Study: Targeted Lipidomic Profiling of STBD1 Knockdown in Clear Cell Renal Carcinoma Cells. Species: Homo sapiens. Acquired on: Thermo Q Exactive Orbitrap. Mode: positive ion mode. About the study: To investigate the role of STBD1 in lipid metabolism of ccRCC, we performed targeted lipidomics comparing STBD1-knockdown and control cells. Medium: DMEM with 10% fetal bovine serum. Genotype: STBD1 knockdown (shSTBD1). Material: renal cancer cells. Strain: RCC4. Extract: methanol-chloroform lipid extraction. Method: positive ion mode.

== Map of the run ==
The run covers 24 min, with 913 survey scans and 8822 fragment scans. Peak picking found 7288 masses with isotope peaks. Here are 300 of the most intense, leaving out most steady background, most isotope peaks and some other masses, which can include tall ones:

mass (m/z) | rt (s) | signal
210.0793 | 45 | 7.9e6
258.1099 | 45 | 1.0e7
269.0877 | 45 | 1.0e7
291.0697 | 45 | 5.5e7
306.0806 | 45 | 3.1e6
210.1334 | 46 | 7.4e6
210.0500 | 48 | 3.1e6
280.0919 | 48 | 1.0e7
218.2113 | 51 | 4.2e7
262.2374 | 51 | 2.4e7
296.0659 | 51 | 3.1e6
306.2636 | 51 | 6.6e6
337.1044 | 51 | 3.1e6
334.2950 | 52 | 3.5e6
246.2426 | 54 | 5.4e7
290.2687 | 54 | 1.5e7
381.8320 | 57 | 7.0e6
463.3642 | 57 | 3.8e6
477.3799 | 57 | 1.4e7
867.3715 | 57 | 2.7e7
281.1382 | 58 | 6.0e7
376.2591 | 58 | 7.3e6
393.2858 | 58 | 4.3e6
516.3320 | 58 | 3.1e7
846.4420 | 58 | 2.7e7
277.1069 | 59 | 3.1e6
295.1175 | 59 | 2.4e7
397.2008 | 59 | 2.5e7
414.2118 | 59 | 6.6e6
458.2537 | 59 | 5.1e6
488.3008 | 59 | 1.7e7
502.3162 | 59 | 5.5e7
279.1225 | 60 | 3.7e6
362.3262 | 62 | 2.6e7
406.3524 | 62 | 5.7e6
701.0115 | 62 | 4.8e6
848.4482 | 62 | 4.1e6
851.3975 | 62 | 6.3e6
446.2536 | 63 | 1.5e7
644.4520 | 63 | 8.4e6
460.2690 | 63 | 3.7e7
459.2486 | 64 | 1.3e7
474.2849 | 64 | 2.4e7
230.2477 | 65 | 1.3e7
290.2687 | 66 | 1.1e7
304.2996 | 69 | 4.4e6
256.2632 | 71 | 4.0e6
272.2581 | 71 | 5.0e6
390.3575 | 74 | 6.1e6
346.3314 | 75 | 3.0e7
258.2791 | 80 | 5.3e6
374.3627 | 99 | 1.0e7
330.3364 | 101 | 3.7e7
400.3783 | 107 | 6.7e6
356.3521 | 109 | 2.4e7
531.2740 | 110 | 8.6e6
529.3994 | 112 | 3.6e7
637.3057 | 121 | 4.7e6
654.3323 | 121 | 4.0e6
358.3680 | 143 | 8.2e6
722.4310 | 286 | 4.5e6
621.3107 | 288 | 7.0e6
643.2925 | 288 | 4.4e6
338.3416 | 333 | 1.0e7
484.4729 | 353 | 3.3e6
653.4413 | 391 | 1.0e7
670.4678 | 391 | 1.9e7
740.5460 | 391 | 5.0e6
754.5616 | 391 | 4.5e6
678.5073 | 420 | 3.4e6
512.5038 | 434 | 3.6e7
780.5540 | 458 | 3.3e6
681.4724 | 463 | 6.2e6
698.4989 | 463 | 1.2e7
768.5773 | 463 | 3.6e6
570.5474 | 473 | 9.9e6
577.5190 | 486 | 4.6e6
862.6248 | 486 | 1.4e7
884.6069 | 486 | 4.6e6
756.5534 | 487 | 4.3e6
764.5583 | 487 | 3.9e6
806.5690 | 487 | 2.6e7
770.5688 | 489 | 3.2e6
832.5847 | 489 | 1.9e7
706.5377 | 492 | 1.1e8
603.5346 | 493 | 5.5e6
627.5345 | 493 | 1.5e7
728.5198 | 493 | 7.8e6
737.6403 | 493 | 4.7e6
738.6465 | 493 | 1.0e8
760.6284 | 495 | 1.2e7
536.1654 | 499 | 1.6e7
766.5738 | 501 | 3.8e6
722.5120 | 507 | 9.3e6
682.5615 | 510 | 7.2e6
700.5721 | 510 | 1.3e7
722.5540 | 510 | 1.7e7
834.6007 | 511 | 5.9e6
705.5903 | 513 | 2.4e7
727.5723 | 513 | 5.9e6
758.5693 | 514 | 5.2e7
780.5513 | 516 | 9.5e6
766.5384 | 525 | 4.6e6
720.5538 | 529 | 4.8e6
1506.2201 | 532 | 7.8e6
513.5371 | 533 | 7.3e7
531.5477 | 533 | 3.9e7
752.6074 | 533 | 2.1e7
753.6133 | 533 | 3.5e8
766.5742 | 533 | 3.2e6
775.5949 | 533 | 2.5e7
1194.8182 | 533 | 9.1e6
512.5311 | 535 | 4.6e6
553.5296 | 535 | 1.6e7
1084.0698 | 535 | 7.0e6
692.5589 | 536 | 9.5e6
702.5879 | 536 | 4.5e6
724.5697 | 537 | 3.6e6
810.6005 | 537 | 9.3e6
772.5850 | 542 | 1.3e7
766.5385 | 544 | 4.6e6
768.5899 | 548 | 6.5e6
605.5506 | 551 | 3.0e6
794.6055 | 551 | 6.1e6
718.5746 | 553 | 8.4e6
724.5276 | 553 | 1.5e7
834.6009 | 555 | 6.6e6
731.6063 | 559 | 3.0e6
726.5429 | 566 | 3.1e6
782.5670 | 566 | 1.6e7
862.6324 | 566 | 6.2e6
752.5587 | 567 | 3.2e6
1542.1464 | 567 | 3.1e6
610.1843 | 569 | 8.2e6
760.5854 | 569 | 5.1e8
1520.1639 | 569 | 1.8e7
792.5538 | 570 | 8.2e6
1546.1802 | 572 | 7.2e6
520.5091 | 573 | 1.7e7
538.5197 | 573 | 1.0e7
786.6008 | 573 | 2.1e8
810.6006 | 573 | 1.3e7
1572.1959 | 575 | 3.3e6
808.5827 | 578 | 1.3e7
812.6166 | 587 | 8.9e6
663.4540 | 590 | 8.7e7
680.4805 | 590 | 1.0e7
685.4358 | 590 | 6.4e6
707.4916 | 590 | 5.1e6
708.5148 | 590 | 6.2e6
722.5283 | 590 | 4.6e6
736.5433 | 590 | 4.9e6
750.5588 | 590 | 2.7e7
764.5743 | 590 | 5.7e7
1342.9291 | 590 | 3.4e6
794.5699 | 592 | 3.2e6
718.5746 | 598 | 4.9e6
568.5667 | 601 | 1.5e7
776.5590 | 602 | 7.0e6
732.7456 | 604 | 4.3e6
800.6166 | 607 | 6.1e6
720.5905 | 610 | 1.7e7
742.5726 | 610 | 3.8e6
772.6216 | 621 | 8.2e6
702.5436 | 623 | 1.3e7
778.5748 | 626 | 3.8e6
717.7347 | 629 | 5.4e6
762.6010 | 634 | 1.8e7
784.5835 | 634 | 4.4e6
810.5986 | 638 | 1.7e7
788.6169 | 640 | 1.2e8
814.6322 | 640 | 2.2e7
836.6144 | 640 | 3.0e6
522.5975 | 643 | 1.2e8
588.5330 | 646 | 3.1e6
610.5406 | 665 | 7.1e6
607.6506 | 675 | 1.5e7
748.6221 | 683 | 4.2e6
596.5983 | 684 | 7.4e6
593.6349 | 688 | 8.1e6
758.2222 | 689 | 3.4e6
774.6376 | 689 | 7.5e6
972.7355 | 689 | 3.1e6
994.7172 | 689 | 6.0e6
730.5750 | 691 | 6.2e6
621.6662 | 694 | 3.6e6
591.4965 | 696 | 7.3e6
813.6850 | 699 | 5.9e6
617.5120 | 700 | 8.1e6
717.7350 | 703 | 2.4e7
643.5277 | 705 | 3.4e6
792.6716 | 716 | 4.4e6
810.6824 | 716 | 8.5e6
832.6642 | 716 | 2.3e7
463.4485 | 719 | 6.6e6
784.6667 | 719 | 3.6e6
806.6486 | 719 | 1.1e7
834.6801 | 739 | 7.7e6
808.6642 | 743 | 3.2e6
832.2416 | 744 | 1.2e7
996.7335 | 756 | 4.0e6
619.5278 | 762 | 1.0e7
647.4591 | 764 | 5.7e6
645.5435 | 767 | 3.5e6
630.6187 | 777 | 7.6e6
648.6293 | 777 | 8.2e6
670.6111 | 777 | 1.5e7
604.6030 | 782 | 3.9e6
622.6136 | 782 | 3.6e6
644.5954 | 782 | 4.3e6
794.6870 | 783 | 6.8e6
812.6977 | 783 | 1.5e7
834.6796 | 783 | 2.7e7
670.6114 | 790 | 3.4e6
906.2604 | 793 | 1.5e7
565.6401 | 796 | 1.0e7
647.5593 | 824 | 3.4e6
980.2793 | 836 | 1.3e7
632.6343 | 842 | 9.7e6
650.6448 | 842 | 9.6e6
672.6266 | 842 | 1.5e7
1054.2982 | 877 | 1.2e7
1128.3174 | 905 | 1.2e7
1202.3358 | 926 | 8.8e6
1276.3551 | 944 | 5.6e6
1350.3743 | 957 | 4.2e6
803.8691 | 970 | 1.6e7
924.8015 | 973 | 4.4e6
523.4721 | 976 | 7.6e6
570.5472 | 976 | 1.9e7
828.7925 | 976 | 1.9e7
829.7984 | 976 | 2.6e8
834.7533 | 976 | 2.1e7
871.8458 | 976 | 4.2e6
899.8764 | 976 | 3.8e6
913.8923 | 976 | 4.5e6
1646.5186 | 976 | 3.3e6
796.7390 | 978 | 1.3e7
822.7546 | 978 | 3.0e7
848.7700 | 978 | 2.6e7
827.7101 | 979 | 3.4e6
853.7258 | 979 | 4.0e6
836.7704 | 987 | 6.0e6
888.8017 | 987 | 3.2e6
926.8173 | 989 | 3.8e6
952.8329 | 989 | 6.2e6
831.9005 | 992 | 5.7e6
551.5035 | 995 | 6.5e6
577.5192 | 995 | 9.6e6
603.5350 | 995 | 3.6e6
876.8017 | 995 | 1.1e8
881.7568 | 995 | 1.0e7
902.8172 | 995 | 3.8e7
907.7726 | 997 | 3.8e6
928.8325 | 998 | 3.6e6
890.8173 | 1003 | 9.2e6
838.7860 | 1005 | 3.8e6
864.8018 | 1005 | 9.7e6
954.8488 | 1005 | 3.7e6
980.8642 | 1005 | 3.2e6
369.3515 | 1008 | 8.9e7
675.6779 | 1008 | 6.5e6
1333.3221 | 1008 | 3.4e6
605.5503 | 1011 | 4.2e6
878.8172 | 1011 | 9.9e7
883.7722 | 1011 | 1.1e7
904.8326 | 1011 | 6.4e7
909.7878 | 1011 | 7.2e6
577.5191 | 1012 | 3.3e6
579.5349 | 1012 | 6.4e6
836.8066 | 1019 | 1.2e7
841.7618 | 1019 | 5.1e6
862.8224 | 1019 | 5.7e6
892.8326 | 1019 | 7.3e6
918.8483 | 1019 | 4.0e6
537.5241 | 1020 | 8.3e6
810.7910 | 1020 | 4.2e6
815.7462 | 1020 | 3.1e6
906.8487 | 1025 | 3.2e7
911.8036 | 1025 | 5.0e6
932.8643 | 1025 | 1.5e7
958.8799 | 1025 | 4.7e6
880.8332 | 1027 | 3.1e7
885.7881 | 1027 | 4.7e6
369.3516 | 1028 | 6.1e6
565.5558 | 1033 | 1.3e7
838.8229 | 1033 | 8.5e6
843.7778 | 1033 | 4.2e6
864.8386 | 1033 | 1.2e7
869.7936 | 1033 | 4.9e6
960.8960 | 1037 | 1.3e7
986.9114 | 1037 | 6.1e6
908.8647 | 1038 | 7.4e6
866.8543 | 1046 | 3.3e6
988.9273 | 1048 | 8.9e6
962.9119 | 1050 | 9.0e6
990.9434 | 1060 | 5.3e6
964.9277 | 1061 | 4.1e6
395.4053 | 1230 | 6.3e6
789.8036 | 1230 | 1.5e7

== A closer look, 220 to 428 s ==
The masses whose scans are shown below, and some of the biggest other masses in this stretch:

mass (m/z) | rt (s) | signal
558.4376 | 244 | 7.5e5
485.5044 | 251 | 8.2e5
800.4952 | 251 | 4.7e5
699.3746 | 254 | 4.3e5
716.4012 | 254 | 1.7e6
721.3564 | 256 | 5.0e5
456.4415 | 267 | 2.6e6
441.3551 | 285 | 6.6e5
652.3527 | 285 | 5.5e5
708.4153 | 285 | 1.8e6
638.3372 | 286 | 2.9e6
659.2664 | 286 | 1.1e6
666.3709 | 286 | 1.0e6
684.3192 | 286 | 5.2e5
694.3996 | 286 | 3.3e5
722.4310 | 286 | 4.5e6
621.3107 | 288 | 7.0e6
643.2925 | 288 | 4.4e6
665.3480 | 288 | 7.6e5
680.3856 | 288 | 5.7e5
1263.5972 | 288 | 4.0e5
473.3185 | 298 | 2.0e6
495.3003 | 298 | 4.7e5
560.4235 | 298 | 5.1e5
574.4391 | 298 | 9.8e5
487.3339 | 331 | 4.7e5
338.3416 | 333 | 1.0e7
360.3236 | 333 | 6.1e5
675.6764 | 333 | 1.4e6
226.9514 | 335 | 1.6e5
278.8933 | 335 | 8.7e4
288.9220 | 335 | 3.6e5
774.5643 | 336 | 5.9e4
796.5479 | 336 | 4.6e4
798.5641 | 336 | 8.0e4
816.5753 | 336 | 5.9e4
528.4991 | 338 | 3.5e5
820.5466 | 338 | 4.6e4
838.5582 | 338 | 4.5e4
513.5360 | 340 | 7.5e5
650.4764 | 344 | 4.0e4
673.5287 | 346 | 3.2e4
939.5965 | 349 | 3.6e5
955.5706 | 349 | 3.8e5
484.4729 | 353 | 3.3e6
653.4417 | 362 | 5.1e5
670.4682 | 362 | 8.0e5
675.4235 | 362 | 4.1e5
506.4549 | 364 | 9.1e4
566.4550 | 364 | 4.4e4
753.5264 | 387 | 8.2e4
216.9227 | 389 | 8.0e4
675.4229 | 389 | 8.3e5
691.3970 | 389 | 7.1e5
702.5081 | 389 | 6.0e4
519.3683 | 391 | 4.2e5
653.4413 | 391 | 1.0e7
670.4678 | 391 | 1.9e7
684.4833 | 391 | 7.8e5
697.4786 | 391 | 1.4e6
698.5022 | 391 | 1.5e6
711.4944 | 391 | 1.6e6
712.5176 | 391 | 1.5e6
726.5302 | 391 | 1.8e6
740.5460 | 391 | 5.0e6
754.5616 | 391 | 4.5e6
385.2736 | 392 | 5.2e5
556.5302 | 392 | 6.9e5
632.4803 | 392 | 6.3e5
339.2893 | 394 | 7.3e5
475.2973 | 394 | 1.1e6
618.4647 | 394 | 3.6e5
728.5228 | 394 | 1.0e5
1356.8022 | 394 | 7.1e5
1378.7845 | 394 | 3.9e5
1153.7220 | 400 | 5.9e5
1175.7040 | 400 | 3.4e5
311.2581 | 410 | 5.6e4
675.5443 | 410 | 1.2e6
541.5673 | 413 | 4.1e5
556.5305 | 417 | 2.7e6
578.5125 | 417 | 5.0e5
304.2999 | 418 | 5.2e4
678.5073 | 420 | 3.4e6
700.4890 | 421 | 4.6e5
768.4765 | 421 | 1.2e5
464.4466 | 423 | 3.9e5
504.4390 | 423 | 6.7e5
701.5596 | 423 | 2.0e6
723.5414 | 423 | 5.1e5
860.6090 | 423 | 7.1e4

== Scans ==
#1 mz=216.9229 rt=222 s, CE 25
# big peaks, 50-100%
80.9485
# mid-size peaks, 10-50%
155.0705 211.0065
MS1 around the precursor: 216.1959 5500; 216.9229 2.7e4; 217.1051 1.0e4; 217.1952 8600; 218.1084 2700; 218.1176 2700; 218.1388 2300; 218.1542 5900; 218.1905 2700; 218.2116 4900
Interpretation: Probably not a sample metabolite as such: salt cluster ion, C2H2O4ClNa4+. This scan alone may not settle the call.

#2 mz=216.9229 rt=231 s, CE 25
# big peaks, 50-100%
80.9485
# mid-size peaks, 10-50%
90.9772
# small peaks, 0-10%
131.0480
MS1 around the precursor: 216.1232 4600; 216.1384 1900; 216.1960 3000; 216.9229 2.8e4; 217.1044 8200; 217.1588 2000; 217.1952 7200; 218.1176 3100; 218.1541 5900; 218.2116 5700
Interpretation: Probably not a sample metabolite as such: salt cluster ion, C2O2ClF3Na3+. This scan alone may not settle the call.

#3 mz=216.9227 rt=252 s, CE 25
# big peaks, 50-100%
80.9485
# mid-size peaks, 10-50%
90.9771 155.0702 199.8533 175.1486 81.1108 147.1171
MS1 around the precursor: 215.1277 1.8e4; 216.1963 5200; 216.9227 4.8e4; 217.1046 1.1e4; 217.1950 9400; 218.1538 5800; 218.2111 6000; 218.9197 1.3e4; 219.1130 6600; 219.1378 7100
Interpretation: Probably not a sample metabolite as such: salt cluster ion, C2H2O4ClNa4+.

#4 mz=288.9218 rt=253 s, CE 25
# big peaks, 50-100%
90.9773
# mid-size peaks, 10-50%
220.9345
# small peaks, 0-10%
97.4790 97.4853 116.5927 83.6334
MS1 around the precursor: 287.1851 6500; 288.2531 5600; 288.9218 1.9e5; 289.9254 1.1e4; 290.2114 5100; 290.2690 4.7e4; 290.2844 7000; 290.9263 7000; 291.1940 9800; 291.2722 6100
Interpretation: Likely inorganic or metal-containing ion. This scan alone may not settle the call.

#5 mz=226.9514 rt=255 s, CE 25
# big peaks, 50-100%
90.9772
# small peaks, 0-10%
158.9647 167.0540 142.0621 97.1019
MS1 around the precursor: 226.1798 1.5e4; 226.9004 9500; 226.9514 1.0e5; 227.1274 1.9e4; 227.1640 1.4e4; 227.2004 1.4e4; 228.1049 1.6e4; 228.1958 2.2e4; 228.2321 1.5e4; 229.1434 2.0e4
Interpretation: Likely salt cluster ion.

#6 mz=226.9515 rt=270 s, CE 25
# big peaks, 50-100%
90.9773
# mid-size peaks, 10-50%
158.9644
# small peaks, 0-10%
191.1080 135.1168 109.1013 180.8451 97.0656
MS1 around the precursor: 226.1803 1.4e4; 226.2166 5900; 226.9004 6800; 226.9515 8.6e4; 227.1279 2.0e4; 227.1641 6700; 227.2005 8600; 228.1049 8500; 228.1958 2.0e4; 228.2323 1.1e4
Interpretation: Likely salt cluster ion.

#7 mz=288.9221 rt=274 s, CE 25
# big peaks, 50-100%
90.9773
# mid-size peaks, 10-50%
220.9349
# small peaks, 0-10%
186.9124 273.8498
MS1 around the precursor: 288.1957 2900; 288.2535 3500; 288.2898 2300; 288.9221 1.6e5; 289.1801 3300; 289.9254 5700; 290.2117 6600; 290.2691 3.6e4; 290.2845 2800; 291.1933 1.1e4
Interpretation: Likely inorganic or metal-containing ion.

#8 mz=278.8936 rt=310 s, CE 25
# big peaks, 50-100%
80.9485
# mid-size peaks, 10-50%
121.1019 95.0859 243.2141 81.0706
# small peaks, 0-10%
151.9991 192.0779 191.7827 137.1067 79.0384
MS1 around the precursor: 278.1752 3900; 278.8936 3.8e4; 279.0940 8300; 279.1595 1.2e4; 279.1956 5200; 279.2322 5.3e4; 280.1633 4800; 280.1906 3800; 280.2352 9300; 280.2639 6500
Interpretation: Likely inorganic or metal-containing ion. This scan alone may not settle the call. The spectrum may be mixed.

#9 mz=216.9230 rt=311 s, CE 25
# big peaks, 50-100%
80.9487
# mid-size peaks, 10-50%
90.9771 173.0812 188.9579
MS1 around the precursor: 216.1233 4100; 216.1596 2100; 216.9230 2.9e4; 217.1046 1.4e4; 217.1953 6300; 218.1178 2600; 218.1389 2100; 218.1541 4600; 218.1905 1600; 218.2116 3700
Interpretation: Likely inorganic or metal-containing ion.

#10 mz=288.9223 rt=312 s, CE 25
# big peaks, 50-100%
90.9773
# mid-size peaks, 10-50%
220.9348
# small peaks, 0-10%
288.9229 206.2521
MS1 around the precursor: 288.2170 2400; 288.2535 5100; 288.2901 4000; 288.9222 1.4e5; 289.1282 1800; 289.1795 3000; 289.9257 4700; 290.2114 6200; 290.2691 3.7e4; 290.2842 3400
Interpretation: Likely inorganic or metal-containing ion. This scan alone may not settle the call.

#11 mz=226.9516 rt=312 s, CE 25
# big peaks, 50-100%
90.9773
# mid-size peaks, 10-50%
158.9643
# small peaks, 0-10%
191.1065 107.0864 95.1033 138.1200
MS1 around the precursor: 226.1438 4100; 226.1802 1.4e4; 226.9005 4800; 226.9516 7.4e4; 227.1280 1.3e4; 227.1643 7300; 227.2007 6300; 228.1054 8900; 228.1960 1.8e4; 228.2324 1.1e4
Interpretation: Likely salt cluster ion.

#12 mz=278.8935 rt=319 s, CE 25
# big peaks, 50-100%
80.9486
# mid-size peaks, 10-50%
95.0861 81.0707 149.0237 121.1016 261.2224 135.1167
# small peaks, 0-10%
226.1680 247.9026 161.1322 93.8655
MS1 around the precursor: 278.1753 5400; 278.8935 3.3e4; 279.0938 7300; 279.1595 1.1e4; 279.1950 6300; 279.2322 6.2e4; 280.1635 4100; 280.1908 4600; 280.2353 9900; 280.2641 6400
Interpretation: Likely inorganic or metal-containing ion. This scan alone may not settle the call. The spectrum may be mixed.

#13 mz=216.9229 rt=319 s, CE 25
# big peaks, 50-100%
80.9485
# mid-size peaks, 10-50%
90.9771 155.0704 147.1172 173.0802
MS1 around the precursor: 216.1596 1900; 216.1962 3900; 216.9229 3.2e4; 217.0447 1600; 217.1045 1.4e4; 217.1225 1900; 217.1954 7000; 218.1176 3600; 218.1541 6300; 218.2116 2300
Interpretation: Probably not a sample metabolite as such: salt cluster ion, C2H2O4ClNa4+.

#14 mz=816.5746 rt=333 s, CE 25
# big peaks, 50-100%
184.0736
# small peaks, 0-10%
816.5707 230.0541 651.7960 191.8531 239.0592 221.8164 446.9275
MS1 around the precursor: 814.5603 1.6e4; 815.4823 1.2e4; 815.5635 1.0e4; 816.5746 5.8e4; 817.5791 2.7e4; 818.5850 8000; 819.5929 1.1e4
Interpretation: Likely the lipid PC 36:3;O2 (C44H82NO10P, [M+H]+).
Fragment ions: 184.0736 C5H15NO4P+; 816.5707 C44H83NO10P+ (precursor)

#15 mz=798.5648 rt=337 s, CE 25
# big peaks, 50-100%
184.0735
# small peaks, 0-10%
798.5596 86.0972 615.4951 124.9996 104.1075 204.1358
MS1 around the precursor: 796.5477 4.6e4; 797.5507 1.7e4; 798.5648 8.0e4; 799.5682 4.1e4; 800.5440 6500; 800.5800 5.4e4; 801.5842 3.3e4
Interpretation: Lipid PC 36:4;O (C44H80NO9P, [M+H]+); chains and positions are not fixed.
Fragment ions: 86.0972 C5H12N+; 184.0735 C5H15NO4P+; 798.5596 C44H81NO9P+ (precursor)

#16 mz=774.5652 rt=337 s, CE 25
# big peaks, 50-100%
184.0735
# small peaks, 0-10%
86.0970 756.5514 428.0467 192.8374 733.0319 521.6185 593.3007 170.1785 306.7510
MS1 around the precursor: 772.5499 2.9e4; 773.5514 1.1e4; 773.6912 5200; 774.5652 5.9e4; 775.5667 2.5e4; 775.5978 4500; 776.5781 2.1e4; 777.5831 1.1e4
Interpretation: Likely the lipid PC 34:2;O (C42H80NO9P, [M+H]+).
Fragment ions: 86.0970 C5H12N+; 184.0735 C5H15NO4P+

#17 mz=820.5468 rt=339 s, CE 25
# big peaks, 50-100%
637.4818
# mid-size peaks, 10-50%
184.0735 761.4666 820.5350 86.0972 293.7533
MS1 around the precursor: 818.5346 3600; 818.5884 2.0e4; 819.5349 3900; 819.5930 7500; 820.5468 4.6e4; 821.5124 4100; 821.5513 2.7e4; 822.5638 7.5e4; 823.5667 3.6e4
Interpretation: Comes out with scan 15, and together they fit one molecule, C44H80NO9P, as [M+H]+ there and [M+Na]+ here. Likely the lipid PC 36:4;O (C44H80NO9P, [M+Na]+). Another ion of the same compound would help confirm this.
Fragment ions: 86.0972 C5H12N+

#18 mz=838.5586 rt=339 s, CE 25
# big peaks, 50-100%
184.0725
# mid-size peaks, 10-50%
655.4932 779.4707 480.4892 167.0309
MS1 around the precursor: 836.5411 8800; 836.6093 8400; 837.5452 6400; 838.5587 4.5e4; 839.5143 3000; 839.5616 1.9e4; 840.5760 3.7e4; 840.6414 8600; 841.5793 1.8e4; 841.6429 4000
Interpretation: Elutes with scan 14, and together they fit one molecule, C44H82NO10P, as [M+H]+ there and [M+Na]+ here. The ion is then C44H82NNaO10P+.

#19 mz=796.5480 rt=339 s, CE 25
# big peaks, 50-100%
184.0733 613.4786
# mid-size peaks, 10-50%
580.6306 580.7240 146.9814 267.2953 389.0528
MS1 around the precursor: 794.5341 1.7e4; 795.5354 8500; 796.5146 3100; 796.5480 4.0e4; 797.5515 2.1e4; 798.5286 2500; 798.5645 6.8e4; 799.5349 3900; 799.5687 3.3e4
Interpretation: Comes out with scan 16, and the two masses fit one molecule, C42H80NO9P, as [M+H]+ there and [M+Na]+ here. The ion is then C42H80NNaO9P+.
Fragment ions: 146.9814 C3HNO6+•; 613.4786 C39H66O3P+

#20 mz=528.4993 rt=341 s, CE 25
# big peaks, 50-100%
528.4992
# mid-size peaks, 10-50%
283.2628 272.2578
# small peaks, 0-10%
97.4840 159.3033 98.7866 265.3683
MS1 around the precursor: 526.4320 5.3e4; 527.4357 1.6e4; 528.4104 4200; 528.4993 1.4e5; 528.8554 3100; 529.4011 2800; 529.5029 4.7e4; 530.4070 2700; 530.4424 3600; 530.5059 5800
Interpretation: Best ion formula, uncertain: C32H66NO4+. This scan alone may not settle the call.

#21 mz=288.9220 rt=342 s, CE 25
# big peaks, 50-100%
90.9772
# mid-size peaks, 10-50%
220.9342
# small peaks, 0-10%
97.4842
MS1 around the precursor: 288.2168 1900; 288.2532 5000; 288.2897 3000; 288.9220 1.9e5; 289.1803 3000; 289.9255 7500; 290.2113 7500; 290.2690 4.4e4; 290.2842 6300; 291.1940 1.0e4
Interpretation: Likely inorganic or metal-containing ion. This scan alone may not settle the call.

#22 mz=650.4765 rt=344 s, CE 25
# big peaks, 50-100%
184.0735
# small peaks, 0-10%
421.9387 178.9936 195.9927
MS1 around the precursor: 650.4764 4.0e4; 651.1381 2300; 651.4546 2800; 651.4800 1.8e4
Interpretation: Likely the lipid PC 26:0 (C34H68NO8P, [M+H]+).
Fragment ions: 184.0735 C5H15NO4P+

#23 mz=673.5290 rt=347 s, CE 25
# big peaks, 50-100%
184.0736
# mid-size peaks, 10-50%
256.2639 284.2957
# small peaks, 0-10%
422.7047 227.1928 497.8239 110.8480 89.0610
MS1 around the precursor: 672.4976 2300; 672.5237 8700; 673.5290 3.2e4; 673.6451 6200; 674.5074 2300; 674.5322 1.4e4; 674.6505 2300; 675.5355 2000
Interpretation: Lipid: SM 32:2;O2 (C37H73N2O6P, [M+H]+).
Fragment ions: 184.0736 C5H15NO4P+; 256.2639 C16H34NO+; 284.2957 C18H38NO+

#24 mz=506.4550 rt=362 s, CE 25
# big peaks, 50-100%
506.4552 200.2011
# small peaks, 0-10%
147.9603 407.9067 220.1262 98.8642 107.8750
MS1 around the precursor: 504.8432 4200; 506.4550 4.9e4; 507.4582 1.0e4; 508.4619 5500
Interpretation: Best ion formula, uncertain: C30H61NNaO3+. Another ion of the same compound would help confirm this.
Fragment ions: 200.2011 C12H26NO+; 506.4552 C30H61NNaO3+ (precursor)

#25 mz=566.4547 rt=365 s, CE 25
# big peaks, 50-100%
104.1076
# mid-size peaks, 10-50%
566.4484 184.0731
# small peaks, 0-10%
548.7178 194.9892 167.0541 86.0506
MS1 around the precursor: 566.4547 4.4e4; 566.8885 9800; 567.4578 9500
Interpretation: Likely the lipid LPC O-22:0 (C30H64NO6P, [M+H]+).
Fragment ions: 104.1076 C5H14NO+

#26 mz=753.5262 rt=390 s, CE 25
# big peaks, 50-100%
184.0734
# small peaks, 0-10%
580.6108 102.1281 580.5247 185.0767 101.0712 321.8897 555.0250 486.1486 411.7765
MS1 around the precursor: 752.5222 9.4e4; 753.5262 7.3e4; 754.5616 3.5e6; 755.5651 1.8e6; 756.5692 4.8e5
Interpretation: Best ion formula, uncertain: C42H75NO8P+. What was isolated is the M+1 isotope of that ion.

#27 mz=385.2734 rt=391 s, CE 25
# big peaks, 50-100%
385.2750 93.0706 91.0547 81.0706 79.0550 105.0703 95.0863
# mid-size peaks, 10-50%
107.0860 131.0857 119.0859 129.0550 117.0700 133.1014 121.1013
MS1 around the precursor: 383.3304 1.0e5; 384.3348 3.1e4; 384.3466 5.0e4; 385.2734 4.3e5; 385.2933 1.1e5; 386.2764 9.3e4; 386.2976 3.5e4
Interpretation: The ion is C25H37O3+. May be an in-source fragment.
Fragment ions: 79.0550 C6H7+; 81.0706 C6H9+; 91.0547 C7H7+; 93.0706 C7H9+; 95.0863 C7H11+; 105.0703 C8H9+; 107.0860 C8H11+; 117.0700 C9H9+; 119.0859 C9H11+; 121.1013 C9H13+; 129.0550 C6H9O3+; 131.0857 C10H11+; 133.1014 C10H13+; 385.2750 C25H37O3+ (precursor)

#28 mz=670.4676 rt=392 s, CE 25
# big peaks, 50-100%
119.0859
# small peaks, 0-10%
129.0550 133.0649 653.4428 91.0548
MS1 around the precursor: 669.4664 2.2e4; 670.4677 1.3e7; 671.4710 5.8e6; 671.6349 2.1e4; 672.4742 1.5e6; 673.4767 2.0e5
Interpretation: Best ion formula, uncertain: C40H64NO7+.
Fragment ions: 119.0859 C9H11+

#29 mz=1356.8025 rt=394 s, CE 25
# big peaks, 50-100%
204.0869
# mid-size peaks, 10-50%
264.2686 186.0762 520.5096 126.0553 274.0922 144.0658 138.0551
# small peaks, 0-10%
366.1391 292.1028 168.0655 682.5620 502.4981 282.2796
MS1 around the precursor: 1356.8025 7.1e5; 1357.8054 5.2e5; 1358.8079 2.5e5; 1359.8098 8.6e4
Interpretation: The ion is C65H118N3O26+.
Fragment ions: 126.0553 C6H8NO2+; 138.0551 C7H8NO2+; 144.0658 C6H10NO3+; 168.0655 C8H10NO3+; 186.0762 C8H12NO4+; 204.0869 C8H14NO5+; 502.4981 C29H64N3O3+

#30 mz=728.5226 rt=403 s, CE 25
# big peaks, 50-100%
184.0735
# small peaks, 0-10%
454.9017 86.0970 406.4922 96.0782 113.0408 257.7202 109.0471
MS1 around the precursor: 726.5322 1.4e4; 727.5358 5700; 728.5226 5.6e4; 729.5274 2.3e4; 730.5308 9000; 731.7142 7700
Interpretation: Level 3: PC 32:3 | C40H74NO8P | [M+H]+.
Fragment ions: 184.0735 C5H15NO4P+

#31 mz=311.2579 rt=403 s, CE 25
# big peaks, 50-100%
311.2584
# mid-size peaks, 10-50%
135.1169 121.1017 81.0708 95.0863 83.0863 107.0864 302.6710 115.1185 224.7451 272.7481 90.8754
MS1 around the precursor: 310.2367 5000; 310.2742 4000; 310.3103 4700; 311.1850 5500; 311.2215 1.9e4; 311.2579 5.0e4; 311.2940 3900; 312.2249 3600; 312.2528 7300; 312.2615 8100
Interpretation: The ion is C19H35O3+.
Fragment ions: 81.0708 C6H9+; 83.0863 C6H11+; 95.0863 C7H11+; 107.0864 C8H11+; 121.1017 C9H13+; 135.1169 C10H15+; 311.2584 C19H35O3+ (precursor)

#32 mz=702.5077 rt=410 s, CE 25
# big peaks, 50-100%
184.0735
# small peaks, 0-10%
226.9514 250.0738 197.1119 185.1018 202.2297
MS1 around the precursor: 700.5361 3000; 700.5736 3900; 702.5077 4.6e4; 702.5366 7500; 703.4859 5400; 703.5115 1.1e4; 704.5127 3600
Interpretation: PC 30:2, C38H72NO8P, [M+H]+; phosphatidylcholine by its class-specific fragments. Sum composition; the individual chains are not resolved.
Fragment ions: 184.0735 C5H15NO4P+

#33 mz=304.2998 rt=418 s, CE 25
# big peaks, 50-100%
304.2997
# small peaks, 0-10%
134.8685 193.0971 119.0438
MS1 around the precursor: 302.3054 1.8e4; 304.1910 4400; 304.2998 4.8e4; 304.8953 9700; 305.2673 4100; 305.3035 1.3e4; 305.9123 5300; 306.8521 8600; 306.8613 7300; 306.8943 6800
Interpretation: Best ion formula, uncertain: C21H38N+.

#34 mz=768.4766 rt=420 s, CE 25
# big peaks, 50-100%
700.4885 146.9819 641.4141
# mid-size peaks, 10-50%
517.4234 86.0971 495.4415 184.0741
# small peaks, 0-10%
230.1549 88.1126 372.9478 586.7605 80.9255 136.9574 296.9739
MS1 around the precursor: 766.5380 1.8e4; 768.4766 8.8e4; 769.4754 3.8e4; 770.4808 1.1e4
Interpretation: By mass alone: 88.1126 C5H14N+, 86.0971 C5H12N+.

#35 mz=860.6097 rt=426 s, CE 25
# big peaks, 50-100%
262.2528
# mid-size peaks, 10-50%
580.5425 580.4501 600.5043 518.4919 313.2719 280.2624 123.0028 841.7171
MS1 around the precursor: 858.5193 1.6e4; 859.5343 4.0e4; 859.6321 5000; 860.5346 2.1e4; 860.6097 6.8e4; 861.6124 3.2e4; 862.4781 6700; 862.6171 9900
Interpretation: Best ion formula, uncertain: C46H86NO13+.

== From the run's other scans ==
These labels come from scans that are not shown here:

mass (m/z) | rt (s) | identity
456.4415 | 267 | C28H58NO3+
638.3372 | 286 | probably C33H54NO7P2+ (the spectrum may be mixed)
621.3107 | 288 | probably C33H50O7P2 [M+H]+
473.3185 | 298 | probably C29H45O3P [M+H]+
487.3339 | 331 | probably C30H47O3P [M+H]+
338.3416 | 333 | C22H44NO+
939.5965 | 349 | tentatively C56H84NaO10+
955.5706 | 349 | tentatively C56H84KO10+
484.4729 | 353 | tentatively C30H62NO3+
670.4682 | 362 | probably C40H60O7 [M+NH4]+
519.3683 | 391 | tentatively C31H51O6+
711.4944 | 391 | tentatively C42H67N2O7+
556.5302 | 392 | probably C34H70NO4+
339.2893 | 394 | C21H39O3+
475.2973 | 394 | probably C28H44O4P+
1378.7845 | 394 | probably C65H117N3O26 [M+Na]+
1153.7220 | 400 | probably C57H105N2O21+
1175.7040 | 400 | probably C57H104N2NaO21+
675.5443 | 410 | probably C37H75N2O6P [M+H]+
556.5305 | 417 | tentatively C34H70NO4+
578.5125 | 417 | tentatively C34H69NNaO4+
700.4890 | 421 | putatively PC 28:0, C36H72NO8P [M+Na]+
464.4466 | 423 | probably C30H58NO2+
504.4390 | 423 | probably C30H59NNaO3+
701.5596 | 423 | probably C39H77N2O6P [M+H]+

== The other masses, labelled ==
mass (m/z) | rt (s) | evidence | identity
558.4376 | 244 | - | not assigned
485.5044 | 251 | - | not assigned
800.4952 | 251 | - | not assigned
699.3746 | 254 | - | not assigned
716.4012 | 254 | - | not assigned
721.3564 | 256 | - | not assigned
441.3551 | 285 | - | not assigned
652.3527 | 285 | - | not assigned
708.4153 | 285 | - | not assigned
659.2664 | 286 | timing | probably [M+K]+ of the molecule that gives 621.3107 (C33H50O7P2)
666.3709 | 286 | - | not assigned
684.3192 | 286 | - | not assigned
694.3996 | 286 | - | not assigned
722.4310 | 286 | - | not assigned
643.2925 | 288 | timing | probably [M+Na]+ of the molecule that gives 621.3107 (C33H50O7P2)
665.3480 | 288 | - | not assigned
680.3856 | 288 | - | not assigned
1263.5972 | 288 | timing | probably [2M+Na]+ of the molecule that gives 621.3107 (C33H50O7P2)
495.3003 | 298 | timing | probably [M+Na]+ of the molecule that gives 473.3185 (C29H45O3P)
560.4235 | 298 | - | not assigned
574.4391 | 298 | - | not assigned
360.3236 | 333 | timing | probably [M+Na]+ of the molecule that gives 338.3416 (C22H43NO)
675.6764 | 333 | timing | probably [2M+H]+ of the molecule that gives 338.3416 (C22H43NO)
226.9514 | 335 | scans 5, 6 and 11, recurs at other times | probably a salt cluster ion (perhaps background, or a peak's tail)
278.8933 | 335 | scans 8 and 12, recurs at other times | probably an inorganic or metal-containing ion (perhaps background, or a peak's tail)
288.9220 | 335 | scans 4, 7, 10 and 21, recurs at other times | probably an inorganic or metal-containing ion (perhaps background, or a peak's tail)
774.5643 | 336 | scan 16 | likely PC 34:2;O, C42H80NO9P [M+H]+
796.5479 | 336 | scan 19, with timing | probably [M+Na]+ of the molecule that gives 774.5643 (likely PC 34:2;O)
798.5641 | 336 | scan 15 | PC 36:4;O, C44H80NO9P [M+H]+
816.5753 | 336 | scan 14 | likely PC 36:3;O2, C44H82NO10P [M+H]+
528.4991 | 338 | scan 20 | tentatively C32H66NO4+
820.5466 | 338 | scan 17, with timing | probably [M+Na]+ of the molecule that gives 798.5641 (PC 36:4;O)
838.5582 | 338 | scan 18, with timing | probably [M+Na]+ of the molecule that gives 816.5753 (likely PC 36:3;O2)
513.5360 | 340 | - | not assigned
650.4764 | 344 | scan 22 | likely PC 26:0, C34H68NO8P [M+H]+
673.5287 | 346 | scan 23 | SM 32:2;O2, C37H73N2O6P [M+H]+
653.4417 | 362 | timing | probably [M+H]+ of the molecule that gives 670.4682 (C40H60O7)
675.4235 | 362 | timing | probably [M+Na]+ of the molecule that gives 670.4682 (C40H60O7)
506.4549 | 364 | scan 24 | tentatively C30H61NNaO3+
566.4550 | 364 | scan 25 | likely LPC O-22:0, C30H64NO6P [M+H]+
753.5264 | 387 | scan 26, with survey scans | probably an isotope peak of 752.5228
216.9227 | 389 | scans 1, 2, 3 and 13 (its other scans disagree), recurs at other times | probably a salt cluster ion (perhaps background, or a peak's tail)
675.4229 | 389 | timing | probably [M+Na]+ of the molecule that gives 670.4678 (tentatively C40H60O7)
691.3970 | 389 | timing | probably [M+K]+ of the molecule that gives 670.4678 (tentatively C40H60O7)
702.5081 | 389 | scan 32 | PC 30:2, C38H72NO8P [M+H]+
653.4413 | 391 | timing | probably [M+H]+ of the molecule that gives 670.4678 (tentatively C40H60O7)
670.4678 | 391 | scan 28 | tentatively C40H64NO7+, which with 653.4413, 675.4229 and 691.3970 fits [M+NH4]+ of C40H60O7
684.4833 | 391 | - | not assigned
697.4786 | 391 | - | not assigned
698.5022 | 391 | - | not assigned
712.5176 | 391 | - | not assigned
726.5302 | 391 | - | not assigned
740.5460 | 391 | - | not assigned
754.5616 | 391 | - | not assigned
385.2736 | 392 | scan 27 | C25H37O3+
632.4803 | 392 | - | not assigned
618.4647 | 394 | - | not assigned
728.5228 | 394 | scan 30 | PC 32:3, C40H74NO8P [M+H]+
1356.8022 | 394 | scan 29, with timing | probably [M+H]+ of the molecule that gives 1378.7845 (C65H117N3O26)
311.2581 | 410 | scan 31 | C19H35O3+
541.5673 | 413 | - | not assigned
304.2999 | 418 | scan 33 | tentatively C21H38N+
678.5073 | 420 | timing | probably [M+H]+ of the molecule that gives 700.4890 (putatively PC 28:0)
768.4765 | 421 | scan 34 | not assigned
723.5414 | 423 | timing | probably [M+Na]+ of the molecule that gives 701.5596 (C39H77N2O6P)
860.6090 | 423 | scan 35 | tentatively C46H86NO13+

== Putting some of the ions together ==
- At 288 s, 4 masses probably come from one molecule, C33H50O7P2: 621.3107 [M+H]+, 643.2925 [M+Na]+, 659.2664 [M+K]+ and 1263.5972 [2M+Na]+.
- At 298 s, 2 masses probably come from one molecule, C29H45O3P: 473.3185 [M+H]+ and 495.3003 [M+Na]+.
- At 333 s, 3 masses probably come from one molecule, C22H43NO: 338.3416 [M+H]+, 360.3236 [M+Na]+ and 675.6764 [2M+H]+.
- At 336 s, 2 masses probably come from one molecule, PC 36:4;O (C44H80NO9P): 798.5641 [M+H]+ and 820.5466 [M+Na]+.
- At 336 s, 2 masses probably come from one molecule, likely PC 34:2;O (C42H80NO9P): 774.5643 [M+H]+ and 796.5479 [M+Na]+.
- At 336 s, 2 masses probably come from one molecule, likely PC 36:3;O2 (C44H82NO10P): 816.5753 [M+H]+ and 838.5582 [M+Na]+.
- At 362 s, 3 masses probably come from one molecule, C40H60O7: 670.4682 [M+NH4]+, 653.4417 [M+H]+ and 675.4235 [M+Na]+.
- At 391 s, 4 masses probably come from one molecule, C40H60O7: 670.4678 [M+NH4]+, 653.4413 [M+H]+, 675.4229 [M+Na]+ and 691.3970 [M+K]+.
- At 394 s, 2 masses probably come from one molecule, C65H117N3O26: 1378.7845 [M+Na]+ and 1356.8022 [M+H]+.
- At 421 s, 2 masses probably come from one molecule, putatively PC 28:0 (C36H72NO8P): 700.4890 [M+Na]+ and 678.5073 [M+H]+.
- At 423 s, 2 masses probably come from one molecule, C39H77N2O6P: 701.5596 [M+H]+ and 723.5414 [M+Na]+.